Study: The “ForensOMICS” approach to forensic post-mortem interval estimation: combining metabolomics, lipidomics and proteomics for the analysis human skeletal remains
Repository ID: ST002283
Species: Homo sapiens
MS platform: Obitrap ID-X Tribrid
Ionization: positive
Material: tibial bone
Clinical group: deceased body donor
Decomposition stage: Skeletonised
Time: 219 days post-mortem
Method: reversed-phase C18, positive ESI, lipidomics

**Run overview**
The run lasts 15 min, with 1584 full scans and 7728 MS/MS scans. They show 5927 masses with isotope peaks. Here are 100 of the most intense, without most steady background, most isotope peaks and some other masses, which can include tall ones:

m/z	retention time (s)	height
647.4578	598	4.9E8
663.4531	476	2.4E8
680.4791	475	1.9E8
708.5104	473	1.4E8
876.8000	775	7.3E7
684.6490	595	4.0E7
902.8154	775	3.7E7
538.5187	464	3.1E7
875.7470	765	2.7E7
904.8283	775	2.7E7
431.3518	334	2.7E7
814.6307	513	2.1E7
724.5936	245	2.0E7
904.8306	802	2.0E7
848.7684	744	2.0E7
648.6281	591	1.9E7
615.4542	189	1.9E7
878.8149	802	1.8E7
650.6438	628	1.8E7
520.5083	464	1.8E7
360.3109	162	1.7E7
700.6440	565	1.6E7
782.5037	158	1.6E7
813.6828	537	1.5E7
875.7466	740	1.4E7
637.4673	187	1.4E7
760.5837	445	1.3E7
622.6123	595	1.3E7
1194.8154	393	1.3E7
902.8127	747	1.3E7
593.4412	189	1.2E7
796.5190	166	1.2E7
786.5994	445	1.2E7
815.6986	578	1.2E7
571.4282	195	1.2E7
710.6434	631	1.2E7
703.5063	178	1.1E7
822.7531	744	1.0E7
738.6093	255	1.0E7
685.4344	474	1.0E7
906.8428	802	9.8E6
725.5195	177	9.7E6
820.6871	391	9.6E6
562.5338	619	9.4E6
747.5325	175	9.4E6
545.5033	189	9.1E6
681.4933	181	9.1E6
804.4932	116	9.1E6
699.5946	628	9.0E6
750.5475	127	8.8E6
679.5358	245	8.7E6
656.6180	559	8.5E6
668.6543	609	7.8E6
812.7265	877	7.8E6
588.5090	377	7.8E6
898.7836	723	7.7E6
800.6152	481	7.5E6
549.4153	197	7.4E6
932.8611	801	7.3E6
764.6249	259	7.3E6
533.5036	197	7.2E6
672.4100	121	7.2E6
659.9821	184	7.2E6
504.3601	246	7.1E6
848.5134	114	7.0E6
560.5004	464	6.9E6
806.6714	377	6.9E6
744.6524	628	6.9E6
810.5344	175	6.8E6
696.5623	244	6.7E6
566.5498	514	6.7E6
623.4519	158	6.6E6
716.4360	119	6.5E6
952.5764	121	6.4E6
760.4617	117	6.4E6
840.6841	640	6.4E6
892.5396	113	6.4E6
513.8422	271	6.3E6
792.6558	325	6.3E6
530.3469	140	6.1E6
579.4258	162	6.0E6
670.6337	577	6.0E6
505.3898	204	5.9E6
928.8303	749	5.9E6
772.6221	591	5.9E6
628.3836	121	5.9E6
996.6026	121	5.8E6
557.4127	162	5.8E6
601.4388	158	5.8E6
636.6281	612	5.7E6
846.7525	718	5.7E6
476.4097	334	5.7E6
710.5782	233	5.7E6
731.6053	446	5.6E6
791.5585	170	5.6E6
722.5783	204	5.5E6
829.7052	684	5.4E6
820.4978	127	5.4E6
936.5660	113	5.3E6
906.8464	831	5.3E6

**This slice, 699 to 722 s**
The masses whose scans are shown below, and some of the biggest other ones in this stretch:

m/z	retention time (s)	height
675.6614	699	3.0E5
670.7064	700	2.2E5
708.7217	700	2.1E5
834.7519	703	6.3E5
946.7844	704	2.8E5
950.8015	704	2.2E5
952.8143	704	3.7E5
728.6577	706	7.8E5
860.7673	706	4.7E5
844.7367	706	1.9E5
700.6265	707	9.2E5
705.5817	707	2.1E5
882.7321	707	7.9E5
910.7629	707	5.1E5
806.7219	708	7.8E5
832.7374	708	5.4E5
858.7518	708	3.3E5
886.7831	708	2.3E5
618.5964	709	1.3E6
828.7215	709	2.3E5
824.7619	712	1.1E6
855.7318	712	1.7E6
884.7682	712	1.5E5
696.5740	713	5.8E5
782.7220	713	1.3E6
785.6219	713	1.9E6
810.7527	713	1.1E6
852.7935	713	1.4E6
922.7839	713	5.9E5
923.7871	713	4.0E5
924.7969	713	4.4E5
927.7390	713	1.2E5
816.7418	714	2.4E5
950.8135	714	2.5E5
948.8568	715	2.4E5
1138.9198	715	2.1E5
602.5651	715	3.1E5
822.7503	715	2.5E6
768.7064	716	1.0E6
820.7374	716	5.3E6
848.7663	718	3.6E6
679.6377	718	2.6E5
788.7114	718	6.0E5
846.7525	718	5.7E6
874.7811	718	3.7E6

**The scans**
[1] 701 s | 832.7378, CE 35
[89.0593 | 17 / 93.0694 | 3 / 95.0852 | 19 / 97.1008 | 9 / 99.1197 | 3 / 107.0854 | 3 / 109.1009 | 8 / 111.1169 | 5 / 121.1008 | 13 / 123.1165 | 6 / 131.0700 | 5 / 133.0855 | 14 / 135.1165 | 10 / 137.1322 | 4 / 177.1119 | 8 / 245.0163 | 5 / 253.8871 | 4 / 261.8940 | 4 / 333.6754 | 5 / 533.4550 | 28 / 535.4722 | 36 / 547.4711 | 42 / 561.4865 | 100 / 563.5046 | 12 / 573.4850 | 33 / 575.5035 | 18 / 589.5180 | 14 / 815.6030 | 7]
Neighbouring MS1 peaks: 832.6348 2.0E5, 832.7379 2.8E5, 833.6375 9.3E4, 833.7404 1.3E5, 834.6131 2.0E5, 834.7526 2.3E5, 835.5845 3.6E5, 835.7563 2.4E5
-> Level 3: TG 49:3 | C52H94O6 | [M+NH4]+.
Fragment ions: 95.0852 C7H11+; 97.1008 C7H13+; 109.1009 C8H13+; 111.1169 C8H15+; 121.1008 C9H13+; 123.1165 C9H15+; 131.0700 C6H11O3+; 135.1165 C10H15+; 137.1322 C10H17+; 533.4550 C34H61O4+; 535.4722 C34H63O4+; 547.4711 C35H63O4+; 561.4865 C36H65O4+; 573.4850 C37H65O4+; 575.5035 C37H67O4+; 589.5180 C38H69O4+

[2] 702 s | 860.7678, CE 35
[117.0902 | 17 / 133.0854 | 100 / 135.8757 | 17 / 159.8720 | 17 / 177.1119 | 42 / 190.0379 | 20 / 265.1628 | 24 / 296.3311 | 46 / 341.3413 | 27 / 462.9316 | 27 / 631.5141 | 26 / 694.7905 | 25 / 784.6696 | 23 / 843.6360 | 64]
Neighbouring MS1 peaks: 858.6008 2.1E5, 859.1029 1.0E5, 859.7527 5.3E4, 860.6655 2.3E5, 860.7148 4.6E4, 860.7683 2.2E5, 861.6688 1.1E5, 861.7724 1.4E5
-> Tentative composition C54H102NO6+. Confidence 0.64. The spectrum may be mixed.
Fragment ions: 117.0902 C6H13O2+; 265.1628 C12H25O6+; 296.3311 C20H42N+; 341.3413 C22H45O2+; 631.5141 C39H69NO5+•

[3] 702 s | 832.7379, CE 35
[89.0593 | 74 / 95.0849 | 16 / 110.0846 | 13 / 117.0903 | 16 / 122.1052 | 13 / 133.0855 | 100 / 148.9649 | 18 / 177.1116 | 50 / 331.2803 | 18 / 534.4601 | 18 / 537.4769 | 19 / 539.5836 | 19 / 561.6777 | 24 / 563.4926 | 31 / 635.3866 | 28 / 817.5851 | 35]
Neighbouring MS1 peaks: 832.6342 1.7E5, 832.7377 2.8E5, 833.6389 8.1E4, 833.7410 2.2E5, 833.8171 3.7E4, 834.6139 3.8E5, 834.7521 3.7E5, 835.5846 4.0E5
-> Tentative composition C52H98NO6+. Confidence 0.74.
Fragment ions: 95.0849 C7H11+; 117.0903 C6H13O2+

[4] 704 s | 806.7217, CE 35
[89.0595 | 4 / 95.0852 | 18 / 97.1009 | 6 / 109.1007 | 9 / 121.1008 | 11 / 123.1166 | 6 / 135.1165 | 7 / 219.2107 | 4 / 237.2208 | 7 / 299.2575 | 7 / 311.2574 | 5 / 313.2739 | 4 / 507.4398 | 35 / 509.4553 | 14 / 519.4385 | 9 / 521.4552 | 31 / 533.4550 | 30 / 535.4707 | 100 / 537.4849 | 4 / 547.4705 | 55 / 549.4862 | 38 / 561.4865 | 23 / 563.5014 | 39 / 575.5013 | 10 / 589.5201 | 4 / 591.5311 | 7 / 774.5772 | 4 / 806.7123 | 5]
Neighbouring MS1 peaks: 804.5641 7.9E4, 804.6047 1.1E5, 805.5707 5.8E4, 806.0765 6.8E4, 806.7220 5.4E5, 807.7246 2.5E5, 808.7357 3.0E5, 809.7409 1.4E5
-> [M+NH4]+ of TG 47:2, C50H92O6 (rule-based lipid annotation).
Fragment ions: 95.0852 C7H11+; 97.1009 C7H13+; 109.1007 C8H13+; 121.1008 C9H13+; 123.1166 C9H15+; 135.1165 C10H15+; 237.2208 C16H29O+; 299.2575 C18H35O3+; 311.2574 C19H35O3+; 313.2739 C19H37O3+; 507.4398 C32H59O4+; 509.4553 C32H61O4+; 519.4385 C33H59O4+; 521.4552 C33H61O4+; 533.4550 C34H61O4+; 535.4707 C34H63O4+; 547.4705 C35H63O4+; 549.4862 C35H65O4+; 561.4865 C36H65O4+; 563.5014 C36H67O4+; 575.5013 C37H67O4+; 591.5311 C38H71O4+; 806.7123 C50H96NO6+ (precursor)

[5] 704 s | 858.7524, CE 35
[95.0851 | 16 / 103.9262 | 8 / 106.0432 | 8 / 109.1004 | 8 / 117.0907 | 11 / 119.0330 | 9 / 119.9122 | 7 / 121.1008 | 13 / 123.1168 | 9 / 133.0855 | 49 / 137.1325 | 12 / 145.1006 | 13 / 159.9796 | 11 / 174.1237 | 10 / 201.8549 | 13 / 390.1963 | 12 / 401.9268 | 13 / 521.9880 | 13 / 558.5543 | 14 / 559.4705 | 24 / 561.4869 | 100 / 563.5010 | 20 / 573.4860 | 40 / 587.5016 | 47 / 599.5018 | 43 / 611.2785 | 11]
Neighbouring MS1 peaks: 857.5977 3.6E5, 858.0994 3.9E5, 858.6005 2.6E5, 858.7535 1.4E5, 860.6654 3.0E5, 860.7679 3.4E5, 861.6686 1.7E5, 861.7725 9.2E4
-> C54H100NO6+; most likely C54H96O6 as [M+NH4]+. No structure assigned. Confidence 0.97. Likely class: Glycerolipids.
Fragment ions: 95.0851 C7H11+; 109.1004 C8H13+; 117.0907 C6H13O2+; 119.0330 C4H7O4+; 121.1008 C9H13+; 123.1168 C9H15+; 137.1325 C10H17+; 145.1006 C11H13+; 559.4705 C36H63O4+; 561.4869 C36H65O4+; 563.5010 C36H67O4+; 573.4860 C37H65O4+; 587.5016 C38H67O4+; 599.5018 C39H67O4+

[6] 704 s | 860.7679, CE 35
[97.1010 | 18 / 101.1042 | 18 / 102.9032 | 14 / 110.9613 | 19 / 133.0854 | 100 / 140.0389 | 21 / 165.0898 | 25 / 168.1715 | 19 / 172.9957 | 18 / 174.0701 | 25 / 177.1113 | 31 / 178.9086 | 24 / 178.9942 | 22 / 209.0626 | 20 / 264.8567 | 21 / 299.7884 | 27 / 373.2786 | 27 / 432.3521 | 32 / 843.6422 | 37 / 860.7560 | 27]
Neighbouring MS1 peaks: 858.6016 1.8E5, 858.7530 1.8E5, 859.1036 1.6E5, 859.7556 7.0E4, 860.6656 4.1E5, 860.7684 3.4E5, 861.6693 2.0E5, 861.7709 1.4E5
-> Composition C54H102NO6+; not identified further. A better scan would help confirm this. The spectrum may be mixed.

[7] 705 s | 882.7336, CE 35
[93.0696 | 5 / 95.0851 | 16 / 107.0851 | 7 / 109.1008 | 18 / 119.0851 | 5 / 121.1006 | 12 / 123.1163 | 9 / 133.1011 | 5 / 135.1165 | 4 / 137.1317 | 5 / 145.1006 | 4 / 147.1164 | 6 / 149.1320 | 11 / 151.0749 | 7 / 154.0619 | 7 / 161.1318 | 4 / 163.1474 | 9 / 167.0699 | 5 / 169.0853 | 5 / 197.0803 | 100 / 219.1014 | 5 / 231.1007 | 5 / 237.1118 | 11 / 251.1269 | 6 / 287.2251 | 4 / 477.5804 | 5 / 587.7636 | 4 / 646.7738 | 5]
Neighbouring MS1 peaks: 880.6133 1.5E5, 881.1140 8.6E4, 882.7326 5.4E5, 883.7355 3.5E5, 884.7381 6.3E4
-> Tentative composition C59H96NO4+. Confidence 0.56.
Fragment ions: 93.0696 C7H9+; 95.0851 C7H11+; 107.0851 C8H11+; 109.1008 C8H13+; 119.0851 C9H11+; 121.1006 C9H13+; 123.1163 C9H15+; 135.1165 C10H15+; 137.1317 C10H17+; 145.1006 C11H13+; 147.1164 C11H15+; 149.1320 C11H17+; 151.0749 C9H11O2+; 161.1318 C12H17+; 163.1474 C12H19+; 167.0699 C9H11O3+; 169.0853 C9H13O3+; 197.0803 C10H13O4+; 219.1014 C13H15O3+; 231.1007 C14H15O3+; 237.1118 C13H17O4+; 251.1269 C14H19O4+
Candidates for C59H92O4 [M+NH4]+, with the chance of each: 0.34 Ubiquinol, COc1c(O)c(C)c(CC=C(C)CCC=C(C)CCC=C(C)CCC=C(C)CCC=C(C)CCC=C(C)CCC=C(C)CCC=C(C)CCC=C(C)CCC=C(C)C)c(O)c1OC; 0.66 other

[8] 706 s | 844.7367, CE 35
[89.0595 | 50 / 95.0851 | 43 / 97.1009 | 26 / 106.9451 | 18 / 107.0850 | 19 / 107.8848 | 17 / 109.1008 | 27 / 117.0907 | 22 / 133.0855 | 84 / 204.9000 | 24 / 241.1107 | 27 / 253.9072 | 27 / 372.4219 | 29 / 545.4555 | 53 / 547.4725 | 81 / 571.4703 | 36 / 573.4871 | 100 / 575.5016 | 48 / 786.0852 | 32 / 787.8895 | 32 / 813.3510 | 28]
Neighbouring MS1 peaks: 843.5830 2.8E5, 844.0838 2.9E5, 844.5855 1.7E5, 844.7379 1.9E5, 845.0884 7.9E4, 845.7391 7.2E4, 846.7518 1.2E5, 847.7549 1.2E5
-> C53H98NO6+; most likely C53H94O6 as [M+NH4]+. No structure assigned. Confidence 1.00. Likely class: Glycerolipids.
Fragment ions: 95.0851 C7H11+; 97.1009 C7H13+; 107.0850 C8H11+; 109.1008 C8H13+; 117.0907 C6H13O2+; 545.4555 C35H61O4+; 547.4725 C35H63O4+; 571.4703 C37H63O4+; 573.4871 C37H65O4+; 575.5016 C37H67O4+

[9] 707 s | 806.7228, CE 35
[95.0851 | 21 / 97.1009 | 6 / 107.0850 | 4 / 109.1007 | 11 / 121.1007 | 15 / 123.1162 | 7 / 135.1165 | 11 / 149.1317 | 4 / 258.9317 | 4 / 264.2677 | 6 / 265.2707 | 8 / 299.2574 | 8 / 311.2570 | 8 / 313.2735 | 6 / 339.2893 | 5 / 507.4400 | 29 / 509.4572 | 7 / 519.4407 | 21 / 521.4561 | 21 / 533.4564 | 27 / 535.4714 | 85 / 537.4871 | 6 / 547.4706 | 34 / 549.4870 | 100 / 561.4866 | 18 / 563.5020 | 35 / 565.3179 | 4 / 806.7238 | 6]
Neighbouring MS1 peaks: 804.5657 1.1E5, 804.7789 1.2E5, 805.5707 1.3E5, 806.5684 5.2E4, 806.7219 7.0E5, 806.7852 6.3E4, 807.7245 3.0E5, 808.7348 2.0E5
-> Lipid: TG 47:2 (C50H92O6, [M+NH4]+).
Fragment ions: 95.0851 C7H11+; 97.1009 C7H13+; 107.0850 C8H11+; 109.1007 C8H13+; 121.1007 C9H13+; 123.1162 C9H15+; 135.1165 C10H15+; 149.1317 C11H17+; 264.2677 C18H34N+; 299.2574 C18H35O3+; 311.2570 C19H35O3+; 313.2735 C19H37O3+; 339.2893 C21H39O3+; 507.4400 C32H59O4+; 519.4407 C33H59O4+; 521.4561 C33H61O4+; 533.4564 C34H61O4+; 535.4714 C34H63O4+; 537.4871 C34H65O4+; 547.4706 C35H63O4+; 549.4870 C35H65O4+; 561.4866 C36H65O4+; 563.5020 C36H67O4+; 806.7238 C50H96NO6+ (precursor)

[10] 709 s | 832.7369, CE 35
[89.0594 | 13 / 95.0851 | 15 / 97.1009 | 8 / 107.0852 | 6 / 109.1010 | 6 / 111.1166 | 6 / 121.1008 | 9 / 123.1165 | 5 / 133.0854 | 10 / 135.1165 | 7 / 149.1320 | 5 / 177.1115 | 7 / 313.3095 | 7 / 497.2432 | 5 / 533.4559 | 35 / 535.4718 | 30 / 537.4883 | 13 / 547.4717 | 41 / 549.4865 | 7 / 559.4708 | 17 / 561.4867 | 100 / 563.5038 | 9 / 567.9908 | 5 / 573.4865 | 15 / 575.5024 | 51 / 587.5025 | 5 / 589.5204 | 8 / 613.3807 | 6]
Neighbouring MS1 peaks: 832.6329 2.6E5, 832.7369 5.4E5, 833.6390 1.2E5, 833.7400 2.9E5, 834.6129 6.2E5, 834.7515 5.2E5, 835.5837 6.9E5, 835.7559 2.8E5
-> Level 3: TG 49:3 | C52H94O6 | [M+NH4]+. Sum composition; the individual chains are not resolved.
Fragment ions: 95.0851 C7H11+; 97.1009 C7H13+; 107.0852 C8H11+; 109.1010 C8H13+; 111.1166 C8H15+; 121.1008 C9H13+; 123.1165 C9H15+; 135.1165 C10H15+; 149.1320 C11H17+; 313.3095 C20H41O2+; 533.4559 C34H61O4+; 535.4718 C34H63O4+; 537.4883 C34H65O4+; 547.4717 C35H63O4+; 549.4865 C35H65O4+; 559.4708 C36H63O4+; 561.4867 C36H65O4+; 563.5038 C36H67O4+; 573.4865 C37H65O4+; 575.5024 C37H67O4+; 587.5025 C38H67O4+

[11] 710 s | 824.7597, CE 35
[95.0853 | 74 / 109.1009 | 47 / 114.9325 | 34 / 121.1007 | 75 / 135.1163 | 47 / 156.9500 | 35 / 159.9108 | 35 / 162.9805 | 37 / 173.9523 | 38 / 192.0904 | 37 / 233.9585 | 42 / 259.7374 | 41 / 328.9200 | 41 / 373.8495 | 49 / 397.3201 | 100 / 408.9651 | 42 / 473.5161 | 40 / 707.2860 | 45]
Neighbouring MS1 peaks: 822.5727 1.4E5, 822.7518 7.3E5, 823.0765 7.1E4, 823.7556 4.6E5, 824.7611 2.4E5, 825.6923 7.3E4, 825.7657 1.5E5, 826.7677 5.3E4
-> Tentative composition C51H100NO6+. What was isolated is the M+2 isotope of that ion.

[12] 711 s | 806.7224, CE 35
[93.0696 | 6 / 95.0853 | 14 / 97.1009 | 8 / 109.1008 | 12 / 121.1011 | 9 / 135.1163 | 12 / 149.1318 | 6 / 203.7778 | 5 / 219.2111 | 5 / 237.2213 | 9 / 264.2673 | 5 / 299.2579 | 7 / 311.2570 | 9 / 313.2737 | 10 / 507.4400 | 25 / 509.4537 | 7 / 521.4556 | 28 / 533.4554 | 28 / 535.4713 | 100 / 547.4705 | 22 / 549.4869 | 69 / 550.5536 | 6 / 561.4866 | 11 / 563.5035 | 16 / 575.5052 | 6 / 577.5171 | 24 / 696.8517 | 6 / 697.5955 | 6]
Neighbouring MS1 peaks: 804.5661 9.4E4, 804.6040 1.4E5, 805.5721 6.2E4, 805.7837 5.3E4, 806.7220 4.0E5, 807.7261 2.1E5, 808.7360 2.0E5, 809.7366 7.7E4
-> Level 3: TG 47:2 | C50H92O6 | [M+NH4]+.
Fragment ions: 93.0696 C7H9+; 95.0853 C7H11+; 97.1009 C7H13+; 109.1008 C8H13+; 121.1011 C9H13+; 135.1163 C10H15+; 149.1318 C11H17+; 237.2213 C16H29O+; 264.2673 C18H34N+; 299.2579 C18H35O3+; 311.2570 C19H35O3+; 313.2737 C19H37O3+; 507.4400 C32H59O4+; 509.4537 C32H61O4+; 521.4556 C33H61O4+; 533.4554 C34H61O4+; 535.4713 C34H63O4+; 547.4705 C35H63O4+; 549.4869 C35H65O4+; 550.5536 C36H72NO2+; 561.4866 C36H65O4+; 563.5035 C36H67O4+; 577.5171 C37H69O4+

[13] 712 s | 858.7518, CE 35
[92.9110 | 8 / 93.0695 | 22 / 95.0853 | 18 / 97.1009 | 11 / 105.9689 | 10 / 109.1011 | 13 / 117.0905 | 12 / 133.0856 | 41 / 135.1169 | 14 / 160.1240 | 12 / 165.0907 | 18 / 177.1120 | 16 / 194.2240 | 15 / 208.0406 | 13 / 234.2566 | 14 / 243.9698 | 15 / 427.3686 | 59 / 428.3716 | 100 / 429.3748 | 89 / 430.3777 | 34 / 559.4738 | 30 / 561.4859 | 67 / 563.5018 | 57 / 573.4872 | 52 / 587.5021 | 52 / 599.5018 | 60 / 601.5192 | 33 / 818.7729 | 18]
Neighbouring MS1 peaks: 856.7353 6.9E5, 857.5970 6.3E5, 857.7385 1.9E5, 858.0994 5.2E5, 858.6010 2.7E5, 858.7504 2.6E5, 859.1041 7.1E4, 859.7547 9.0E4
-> Composition C54H100NO6+; not identified further. Confidence 0.94. Likely class: Glycerolipids.
Fragment ions: 93.0695 C7H9+; 95.0853 C7H11+; 97.1009 C7H13+; 109.1011 C8H13+; 117.0905 C6H13O2+; 135.1169 C10H15+; 160.1240 C12H16+•; 165.0907 C10H13O2+; 428.3716 C25H50NO4+; 561.4859 C36H65O4+; 563.5018 C36H67O4+; 573.4872 C37H65O4+; 587.5021 C38H67O4+; 599.5018 C39H67O4+; 601.5192 C39H69O4+

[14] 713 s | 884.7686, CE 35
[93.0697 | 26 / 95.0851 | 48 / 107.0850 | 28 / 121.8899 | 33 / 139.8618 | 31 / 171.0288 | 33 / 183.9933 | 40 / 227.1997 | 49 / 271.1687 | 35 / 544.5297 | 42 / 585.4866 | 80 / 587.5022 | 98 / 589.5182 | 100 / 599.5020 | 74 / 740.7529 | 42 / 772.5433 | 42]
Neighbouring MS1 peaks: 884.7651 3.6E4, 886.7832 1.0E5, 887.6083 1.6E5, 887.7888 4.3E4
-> Composition C56H102NO6+; not identified further. Confidence 1.00. Likely class: Glycerolipids.
Fragment ions: 93.0697 C7H9+; 95.0851 C7H11+; 107.0850 C8H11+; 171.0288 C7H7O5+; 227.1997 C14H27O2+; 271.1687 C18H23O2+; 544.5297 C33H70NO4+; 585.4866 C38H65O4+; 587.5022 C38H67O4+; 589.5182 C38H69O4+; 599.5020 C39H67O4+

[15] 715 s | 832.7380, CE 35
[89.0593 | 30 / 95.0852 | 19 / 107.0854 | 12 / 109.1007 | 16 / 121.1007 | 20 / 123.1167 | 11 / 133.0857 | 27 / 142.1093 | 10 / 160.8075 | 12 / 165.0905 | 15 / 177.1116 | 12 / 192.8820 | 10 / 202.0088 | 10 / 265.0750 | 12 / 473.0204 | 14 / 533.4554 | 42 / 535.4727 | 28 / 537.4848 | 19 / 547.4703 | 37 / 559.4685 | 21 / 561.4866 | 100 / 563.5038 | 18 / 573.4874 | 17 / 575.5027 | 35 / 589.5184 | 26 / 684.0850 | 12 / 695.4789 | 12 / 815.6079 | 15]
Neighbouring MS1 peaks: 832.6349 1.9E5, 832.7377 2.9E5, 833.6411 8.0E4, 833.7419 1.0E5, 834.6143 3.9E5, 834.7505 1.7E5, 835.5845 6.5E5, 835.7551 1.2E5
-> Tentative composition C52H98NO6+.
Fragment ions: 95.0852 C7H11+; 107.0854 C8H11+; 109.1007 C8H13+; 121.1007 C9H13+; 123.1167 C9H15+; 165.0905 C10H13O2+; 533.4554 C34H61O4+; 537.4848 C34H65O4+; 547.4703 C35H63O4+; 559.4685 C36H63O4+; 561.4866 C36H65O4+; 563.5038 C36H67O4+; 573.4874 C37H65O4+; 575.5027 C37H67O4+; 589.5184 C38H69O4+

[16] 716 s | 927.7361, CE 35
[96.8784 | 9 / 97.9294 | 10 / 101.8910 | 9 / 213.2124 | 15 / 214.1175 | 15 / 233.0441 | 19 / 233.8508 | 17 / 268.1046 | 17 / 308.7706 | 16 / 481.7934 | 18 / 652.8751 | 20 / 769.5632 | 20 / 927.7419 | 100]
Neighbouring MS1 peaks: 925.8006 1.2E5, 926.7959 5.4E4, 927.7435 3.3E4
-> Composition C59H100NaO6+; not identified further. A better scan would help confirm this.

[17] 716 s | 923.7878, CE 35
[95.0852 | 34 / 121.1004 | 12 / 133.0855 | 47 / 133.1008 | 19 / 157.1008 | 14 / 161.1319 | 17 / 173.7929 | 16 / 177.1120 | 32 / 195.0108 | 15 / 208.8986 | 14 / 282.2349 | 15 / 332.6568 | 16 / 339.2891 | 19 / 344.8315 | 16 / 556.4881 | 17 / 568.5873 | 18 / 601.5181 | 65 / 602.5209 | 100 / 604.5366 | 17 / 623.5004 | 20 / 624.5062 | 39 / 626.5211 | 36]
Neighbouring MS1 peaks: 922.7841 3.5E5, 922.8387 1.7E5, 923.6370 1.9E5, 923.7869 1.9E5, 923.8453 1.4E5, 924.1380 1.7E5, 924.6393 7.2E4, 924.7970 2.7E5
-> Composition C59H104NO6+; not identified further. What was isolated is the M+1 isotope of that ion. The spectrum may be mixed.

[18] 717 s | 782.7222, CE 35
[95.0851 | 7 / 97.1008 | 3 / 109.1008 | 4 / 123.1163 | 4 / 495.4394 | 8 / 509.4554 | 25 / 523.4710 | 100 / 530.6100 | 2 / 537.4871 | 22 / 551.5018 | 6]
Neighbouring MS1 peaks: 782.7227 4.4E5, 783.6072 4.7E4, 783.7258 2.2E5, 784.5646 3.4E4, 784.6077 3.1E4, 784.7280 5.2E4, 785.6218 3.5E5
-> triacylglycerol; TG 45:0; C48H92O6; [M+NH4]+. Only the total of carbons and double bonds is known.
Fragment ions: 95.0851 C7H11+; 123.1163 C9H15+; 495.4394 C31H59O4+; 509.4554 C32H61O4+; 523.4710 C33H63O4+; 537.4871 C34H65O4+; 551.5018 C35H67O4+

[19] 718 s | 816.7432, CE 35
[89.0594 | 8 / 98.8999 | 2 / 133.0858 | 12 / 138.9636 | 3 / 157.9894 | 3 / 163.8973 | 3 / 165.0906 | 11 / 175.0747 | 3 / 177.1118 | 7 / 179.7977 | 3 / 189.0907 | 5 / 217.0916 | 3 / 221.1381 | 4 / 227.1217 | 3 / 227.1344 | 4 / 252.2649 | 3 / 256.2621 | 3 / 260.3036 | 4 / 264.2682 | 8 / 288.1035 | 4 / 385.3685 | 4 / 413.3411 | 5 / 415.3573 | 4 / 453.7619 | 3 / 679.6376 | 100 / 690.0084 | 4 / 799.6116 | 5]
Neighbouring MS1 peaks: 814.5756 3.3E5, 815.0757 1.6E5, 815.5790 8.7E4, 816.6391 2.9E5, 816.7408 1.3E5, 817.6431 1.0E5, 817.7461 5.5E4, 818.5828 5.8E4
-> Tentative composition C52H98NO5+. This ion alone may not settle the call. Much of the strong signal is not assigned to this ion. The spectrum may be mixed.

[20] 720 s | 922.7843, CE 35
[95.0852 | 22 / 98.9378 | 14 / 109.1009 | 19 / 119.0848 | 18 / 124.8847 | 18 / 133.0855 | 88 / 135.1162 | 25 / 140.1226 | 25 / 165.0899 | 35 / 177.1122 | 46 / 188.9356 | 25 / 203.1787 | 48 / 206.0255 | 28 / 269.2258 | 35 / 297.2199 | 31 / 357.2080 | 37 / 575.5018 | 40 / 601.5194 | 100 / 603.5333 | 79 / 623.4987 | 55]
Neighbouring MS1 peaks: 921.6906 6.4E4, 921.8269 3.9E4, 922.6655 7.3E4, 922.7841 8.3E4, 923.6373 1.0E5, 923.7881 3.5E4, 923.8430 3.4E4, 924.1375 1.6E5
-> Composition C59H104NO6+; not identified further. Confidence 1.00. Likely class: Glycerolipids.
Fragment ions: 95.0852 C7H11+; 109.1009 C8H13+; 119.0848 C9H11+; 135.1162 C10H15+; 165.0899 C10H13O2+; 203.1787 C15H23+; 269.2258 C20H29+; 297.2199 C21H29O+; 357.2080 C25H27NO+•; 575.5018 C37H67O4+; 603.5333 C39H71O4+

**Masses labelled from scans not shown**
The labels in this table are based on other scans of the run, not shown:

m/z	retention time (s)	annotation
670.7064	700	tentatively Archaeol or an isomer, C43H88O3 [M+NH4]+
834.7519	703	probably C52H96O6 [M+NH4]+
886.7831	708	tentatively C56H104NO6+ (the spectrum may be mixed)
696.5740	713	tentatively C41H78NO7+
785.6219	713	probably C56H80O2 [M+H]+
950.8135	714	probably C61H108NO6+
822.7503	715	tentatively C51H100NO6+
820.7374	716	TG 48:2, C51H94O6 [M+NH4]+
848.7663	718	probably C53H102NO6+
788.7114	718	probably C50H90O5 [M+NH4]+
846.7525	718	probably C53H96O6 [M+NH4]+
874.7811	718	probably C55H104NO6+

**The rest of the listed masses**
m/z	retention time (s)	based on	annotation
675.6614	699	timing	probably [M+Na]+ of the molecule that gives 670.7064 (tentatively Archaeol or an isomer)
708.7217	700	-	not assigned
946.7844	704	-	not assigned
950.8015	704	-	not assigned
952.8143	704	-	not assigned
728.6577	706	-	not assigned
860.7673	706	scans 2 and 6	tentatively C54H102NO6+ (the spectrum may be mixed)
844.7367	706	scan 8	probably C53H94O6 [M+NH4]+
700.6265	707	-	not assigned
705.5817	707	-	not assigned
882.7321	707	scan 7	tentatively C59H96NO4+
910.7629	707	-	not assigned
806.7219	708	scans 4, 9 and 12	TG 47:2, C50H92O6 [M+NH4]+
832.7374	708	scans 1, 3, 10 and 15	TG 49:3, C52H94O6 [M+NH4]+
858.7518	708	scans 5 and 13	probably C54H96O6 [M+NH4]+
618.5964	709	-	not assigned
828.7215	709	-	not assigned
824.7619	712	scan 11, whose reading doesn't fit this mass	not assigned
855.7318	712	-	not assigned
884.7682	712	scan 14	C56H102NO6+
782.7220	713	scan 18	TG 45:0, C48H92O6 [M+NH4]+
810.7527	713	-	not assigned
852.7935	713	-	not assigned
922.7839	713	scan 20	C59H104NO6+
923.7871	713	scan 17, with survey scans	probably an isotope peak of 922.7839
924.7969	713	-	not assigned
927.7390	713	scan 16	probably C59H100NaO6+
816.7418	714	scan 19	tentatively C52H98NO5+ (the spectrum may be mixed)
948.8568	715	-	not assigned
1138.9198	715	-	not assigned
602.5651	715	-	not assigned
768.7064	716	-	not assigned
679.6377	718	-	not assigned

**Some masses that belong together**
- At 700 s, 2 masses probably come from one molecule, tentatively Archaeol or an isomer (C43H88O3): 670.7064 [M+NH4]+ and 675.6614 [M+Na]+.